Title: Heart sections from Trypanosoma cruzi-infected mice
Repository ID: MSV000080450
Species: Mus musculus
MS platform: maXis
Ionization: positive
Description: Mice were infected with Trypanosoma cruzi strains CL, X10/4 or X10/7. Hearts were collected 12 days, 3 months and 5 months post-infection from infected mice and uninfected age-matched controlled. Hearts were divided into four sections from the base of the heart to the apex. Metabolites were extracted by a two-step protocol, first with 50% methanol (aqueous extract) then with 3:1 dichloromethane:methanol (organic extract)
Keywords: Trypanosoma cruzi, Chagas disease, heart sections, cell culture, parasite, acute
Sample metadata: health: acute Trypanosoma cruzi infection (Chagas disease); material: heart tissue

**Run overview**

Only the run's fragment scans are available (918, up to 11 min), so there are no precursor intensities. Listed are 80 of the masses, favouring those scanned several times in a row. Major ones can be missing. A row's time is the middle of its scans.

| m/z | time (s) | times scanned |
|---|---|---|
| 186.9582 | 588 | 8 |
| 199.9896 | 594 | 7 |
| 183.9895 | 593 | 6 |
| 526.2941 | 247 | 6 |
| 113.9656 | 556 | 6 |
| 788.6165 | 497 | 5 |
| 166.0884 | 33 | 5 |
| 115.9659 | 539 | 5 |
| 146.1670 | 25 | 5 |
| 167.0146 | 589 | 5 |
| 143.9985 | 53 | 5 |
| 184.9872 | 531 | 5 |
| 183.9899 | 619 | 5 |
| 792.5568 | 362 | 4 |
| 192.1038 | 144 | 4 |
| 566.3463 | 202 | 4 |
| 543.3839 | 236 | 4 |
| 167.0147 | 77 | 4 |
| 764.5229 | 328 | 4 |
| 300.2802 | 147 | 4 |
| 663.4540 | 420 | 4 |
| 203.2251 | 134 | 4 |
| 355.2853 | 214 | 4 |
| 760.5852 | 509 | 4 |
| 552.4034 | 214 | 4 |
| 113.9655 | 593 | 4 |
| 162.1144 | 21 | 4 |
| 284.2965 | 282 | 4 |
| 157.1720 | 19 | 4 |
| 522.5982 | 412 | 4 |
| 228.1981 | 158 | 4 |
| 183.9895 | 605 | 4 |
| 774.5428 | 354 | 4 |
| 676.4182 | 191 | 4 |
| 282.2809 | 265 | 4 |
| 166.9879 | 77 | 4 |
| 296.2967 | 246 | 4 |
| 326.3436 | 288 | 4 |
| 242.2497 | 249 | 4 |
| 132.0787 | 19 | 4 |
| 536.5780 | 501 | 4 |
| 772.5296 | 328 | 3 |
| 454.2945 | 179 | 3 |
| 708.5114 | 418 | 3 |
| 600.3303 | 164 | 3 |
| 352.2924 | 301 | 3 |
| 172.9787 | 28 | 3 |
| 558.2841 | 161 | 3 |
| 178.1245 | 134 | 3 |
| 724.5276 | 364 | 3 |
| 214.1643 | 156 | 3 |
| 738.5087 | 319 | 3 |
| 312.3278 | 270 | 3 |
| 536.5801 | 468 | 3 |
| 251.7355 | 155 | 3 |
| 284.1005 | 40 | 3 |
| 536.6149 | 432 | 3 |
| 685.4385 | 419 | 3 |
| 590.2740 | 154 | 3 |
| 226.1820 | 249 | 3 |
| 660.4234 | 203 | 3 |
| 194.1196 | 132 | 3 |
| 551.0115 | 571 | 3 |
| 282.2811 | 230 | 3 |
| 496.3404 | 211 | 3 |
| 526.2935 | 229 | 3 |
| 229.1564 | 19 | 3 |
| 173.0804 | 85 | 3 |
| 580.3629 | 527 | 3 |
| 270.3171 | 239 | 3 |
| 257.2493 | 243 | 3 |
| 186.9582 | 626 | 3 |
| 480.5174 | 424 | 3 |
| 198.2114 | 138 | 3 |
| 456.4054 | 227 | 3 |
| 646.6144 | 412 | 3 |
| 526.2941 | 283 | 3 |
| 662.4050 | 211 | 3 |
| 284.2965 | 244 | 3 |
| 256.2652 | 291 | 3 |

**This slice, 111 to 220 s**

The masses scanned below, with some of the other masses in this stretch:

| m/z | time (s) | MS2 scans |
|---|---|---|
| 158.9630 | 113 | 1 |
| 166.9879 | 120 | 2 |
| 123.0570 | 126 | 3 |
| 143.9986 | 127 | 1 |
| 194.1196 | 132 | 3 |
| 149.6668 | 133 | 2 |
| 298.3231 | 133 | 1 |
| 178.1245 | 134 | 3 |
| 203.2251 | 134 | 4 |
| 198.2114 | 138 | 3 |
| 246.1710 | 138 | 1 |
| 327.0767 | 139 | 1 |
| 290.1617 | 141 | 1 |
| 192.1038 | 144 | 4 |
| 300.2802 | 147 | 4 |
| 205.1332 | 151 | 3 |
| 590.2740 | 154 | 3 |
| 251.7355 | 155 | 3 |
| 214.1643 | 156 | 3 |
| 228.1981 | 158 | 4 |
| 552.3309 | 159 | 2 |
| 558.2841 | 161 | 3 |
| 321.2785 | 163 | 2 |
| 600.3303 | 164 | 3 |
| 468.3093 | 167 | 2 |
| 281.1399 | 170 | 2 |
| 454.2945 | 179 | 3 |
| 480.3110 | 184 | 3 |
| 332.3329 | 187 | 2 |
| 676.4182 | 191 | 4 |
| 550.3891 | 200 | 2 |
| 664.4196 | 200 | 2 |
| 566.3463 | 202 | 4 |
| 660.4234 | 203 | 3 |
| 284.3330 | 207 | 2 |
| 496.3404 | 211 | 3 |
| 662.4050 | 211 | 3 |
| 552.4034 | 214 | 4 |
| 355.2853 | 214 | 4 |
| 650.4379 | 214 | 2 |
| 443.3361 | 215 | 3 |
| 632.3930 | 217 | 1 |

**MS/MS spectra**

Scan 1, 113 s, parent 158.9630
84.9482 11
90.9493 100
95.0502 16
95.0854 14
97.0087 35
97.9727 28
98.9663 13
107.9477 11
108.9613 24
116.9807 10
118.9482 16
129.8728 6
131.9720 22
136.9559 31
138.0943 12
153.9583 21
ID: Likely salt cluster ion. A better scan would help confirm this. Confidence 0.78.

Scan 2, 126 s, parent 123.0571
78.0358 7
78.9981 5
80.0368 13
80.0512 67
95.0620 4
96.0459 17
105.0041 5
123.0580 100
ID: Neutral losses: HCN to 96.0459, HNCO to 80.0512, CH3NO to 78.0358. Fragments with one fitting formula: 96.0459 C5H6NO+, 95.0620 C5H7N2+, 80.0512 C5H6N+.

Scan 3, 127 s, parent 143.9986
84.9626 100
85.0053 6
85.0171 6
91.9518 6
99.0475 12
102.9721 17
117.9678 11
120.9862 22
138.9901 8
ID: Likely inorganic or metal-containing ion. Confidence 0.80.

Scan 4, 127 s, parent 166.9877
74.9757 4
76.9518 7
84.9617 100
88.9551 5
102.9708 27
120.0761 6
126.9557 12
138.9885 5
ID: Likely inorganic or metal-containing ion. Confidence 0.80.

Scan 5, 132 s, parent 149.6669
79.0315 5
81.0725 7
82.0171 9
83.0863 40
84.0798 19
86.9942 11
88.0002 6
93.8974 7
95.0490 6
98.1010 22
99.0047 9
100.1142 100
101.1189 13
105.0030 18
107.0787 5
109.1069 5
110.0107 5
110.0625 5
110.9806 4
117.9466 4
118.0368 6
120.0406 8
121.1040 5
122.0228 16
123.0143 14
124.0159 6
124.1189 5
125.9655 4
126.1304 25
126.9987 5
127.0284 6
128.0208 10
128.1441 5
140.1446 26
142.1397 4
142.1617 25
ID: Not annotated.

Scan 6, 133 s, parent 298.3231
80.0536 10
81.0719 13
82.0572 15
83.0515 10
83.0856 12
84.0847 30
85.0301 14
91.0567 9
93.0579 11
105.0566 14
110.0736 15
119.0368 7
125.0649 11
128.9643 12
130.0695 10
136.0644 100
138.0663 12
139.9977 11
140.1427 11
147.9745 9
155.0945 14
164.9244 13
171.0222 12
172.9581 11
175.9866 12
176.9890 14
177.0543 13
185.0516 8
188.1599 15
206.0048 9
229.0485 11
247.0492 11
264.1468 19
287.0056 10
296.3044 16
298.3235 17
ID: Fragments with one fitting formula: 140.1427 C9H18N+, 85.0301 C4H5O2+, 83.0856 C6H11+.

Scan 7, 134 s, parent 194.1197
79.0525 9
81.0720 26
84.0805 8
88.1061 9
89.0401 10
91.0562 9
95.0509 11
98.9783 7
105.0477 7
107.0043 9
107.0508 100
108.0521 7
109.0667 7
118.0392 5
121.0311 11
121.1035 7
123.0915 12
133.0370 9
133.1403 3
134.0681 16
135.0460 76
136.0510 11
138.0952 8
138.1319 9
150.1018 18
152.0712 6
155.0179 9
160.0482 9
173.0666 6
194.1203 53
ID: Neutral losses: C3H9N to 135.0460. Fragments with one fitting formula: 95.0509 C6H7O+.

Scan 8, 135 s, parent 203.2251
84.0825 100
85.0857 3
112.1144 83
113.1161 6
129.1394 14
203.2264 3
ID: Tentatively Spermine, NCCCNCCCCNCCCN (C10H26N4, [M+H]+). Confidence 0.50. Likely class: Organonitrogen compounds.
Possible structures for C10H26N4 [M+H]+ (probability): Spermine, NCCCNCCCCNCCCN (0.50); not listed (0.50)
Peak assignments: 84.0825 C5H10N+; 129.1394 C7H17N2+ (loss of C3H10N2)

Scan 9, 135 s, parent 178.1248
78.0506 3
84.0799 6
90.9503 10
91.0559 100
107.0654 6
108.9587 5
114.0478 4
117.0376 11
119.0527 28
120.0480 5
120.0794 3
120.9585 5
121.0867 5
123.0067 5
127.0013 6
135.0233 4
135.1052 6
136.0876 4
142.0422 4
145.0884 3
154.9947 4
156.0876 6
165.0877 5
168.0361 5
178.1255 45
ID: The ion is C11H16NO+. A better scan would help confirm this. Confidence 0.97.
Possible structures for C11H16NO [M]+ (probability): (2-formylphenyl)methyl-trimethylazanium, C[N+](C)(C)Cc1ccccc1C=O (0.18); trimethyl(phenacyl)azanium, C[N+](C)(C)CC(=O)c1ccccc1 (0.16); trimethyl-(4-methylbenzoyl)azanium, Cc1ccc(C(=O)[N+](C)(C)C)cc1 (0.10); not listed (0.56)
Peak assignments: 84.0799 C5H10N+ (loss of C6H6O); 91.0559 C7H7+ (loss of C4H9NO)

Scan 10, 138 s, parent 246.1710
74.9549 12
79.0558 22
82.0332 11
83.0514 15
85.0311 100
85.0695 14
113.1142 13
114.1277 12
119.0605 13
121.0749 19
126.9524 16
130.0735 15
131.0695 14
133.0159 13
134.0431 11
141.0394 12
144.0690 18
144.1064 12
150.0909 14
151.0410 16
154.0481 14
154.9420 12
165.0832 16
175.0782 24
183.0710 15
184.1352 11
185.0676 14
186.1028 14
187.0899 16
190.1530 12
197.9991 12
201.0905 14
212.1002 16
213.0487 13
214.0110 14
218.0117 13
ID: Best ion formula, uncertain: C12H24NO4+. A better scan would help confirm this. Much of the strong signal is not assigned to this ion.

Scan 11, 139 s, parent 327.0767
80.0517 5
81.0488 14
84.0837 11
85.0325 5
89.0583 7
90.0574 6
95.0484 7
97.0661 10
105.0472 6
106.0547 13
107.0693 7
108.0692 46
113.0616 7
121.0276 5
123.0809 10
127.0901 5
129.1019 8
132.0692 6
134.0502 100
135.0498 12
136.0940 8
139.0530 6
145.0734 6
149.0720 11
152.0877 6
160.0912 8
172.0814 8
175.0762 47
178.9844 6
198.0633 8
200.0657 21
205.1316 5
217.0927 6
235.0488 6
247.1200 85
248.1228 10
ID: Neutral losses: SO3 to 247.1200. Fragments with one fitting formula: 113.0616 C6H9O2+, 107.0693 C4H11O3+, 89.0583 C4H9O2+. Formula candidates: C12H15N4O5S+ 0.33.

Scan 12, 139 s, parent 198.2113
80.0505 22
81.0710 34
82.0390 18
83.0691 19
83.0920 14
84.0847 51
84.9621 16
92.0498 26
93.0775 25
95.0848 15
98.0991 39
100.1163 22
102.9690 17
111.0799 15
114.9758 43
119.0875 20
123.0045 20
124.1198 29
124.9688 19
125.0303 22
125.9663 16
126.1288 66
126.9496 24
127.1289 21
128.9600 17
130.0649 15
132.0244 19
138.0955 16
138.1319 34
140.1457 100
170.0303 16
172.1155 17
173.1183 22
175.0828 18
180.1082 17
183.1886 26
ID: Fragments with one fitting formula: 126.1288 C8H16N+.

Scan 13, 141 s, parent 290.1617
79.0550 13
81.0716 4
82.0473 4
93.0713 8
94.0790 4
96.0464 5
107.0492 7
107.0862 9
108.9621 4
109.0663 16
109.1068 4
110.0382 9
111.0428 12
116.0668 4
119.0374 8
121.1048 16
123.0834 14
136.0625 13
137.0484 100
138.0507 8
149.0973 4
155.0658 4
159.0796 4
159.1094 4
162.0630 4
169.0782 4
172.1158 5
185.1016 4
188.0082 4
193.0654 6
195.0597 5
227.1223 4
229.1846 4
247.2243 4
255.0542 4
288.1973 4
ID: Best ion formula, uncertain: C13H24NO6+. A better scan would help confirm this. Confidence 0.75.
Peak assignments: 79.0550 C6H7+; 93.0713 C7H9+; 107.0492 C7H7O+; 107.0862 C8H11+; 109.0663 C7H9O+; 111.0428 C6H7O2+; 149.0973 C10H13O+; 159.0796 C11H11O+

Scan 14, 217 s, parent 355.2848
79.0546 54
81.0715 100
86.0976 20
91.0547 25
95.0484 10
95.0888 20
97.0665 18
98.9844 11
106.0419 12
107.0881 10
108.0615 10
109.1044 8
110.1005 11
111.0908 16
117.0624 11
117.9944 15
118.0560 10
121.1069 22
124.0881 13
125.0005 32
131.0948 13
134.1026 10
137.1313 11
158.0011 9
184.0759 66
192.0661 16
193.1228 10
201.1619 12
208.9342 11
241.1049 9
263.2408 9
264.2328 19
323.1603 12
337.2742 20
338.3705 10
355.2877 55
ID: Neutral losses: H2O to 337.2742. Fragments with one fitting formula: 97.0665 C6H9O+, 91.0547 C7H7+, 86.0976 C5H12N+, 81.0715 C6H9+, 79.0546 C6H7+.

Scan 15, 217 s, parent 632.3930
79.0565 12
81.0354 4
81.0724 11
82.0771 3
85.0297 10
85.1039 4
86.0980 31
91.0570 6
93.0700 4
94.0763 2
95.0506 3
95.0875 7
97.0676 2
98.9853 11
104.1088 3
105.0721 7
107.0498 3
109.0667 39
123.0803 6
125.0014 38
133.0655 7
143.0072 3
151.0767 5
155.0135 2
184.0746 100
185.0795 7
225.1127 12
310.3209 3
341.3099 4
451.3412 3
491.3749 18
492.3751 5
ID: Best ion formula, uncertain: C32H59NO9P+. Confidence 0.76. Likely class: Glycerophospholipids.
Peak assignments: 85.0297 C4H5O2+; 86.0980 C5H12N+; 93.0700 C7H9+; 98.9853 H4O4P+; 123.0803 C8H11O+; 133.0655 C9H9O+; 151.0767 C9H11O2+; 225.1127 C12H17O4+; 491.3749 C30H51O5+

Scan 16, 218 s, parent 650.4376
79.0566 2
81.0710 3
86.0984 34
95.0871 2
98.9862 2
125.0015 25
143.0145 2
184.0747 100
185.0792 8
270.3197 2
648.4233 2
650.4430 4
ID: Tentatively the lipid PC 25:1;O (C33H65NO9P, [M]+). Confidence 0.69.

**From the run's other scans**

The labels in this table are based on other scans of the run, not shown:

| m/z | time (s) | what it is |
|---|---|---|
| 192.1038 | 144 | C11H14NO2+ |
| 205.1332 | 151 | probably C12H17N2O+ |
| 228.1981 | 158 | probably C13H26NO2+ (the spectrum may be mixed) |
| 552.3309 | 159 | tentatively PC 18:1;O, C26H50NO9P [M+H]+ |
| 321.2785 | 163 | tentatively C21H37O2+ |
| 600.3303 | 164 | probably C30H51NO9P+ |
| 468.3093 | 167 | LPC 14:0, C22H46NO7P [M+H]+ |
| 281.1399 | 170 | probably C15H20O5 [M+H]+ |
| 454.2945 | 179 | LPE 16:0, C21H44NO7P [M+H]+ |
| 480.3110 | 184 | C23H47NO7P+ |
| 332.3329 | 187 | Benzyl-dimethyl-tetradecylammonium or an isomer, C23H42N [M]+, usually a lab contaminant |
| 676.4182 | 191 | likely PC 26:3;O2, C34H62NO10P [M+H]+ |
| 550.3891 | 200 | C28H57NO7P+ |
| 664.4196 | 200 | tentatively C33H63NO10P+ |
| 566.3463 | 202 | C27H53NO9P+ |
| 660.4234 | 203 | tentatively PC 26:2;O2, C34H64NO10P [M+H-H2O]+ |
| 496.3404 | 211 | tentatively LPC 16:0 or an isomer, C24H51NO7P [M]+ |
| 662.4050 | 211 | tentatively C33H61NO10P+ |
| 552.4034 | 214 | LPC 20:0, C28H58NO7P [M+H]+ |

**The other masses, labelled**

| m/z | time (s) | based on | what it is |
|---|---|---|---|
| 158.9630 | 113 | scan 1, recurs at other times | probably a salt cluster ion (perhaps background, or a peak's tail) |
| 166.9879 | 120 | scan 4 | probably an inorganic or metal-containing ion |
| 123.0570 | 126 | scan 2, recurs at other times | unknown (perhaps background, or a peak's tail) |
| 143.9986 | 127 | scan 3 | probably an inorganic or metal-containing ion |
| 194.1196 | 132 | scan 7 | unknown |
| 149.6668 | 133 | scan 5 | unknown |
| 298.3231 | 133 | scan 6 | unknown |
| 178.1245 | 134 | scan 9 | probably C11H16NO+ |
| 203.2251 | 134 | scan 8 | tentatively Spermine, C10H26N4 [M+H]+ |
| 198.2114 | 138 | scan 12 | unknown |
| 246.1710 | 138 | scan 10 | tentatively C12H24NO4+ (the spectrum may be mixed) |
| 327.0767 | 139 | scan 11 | unknown |
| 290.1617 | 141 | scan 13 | tentatively C13H24NO6+ |
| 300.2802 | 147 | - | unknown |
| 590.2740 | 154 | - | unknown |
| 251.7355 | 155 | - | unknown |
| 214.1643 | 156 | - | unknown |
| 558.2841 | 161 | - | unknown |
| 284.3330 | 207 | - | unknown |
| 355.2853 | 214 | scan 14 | unknown |
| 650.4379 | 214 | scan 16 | tentatively PC 25:1;O, C33H65NO9P [M]+ |
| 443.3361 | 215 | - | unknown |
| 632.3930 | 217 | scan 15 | tentatively C32H59NO9P+ |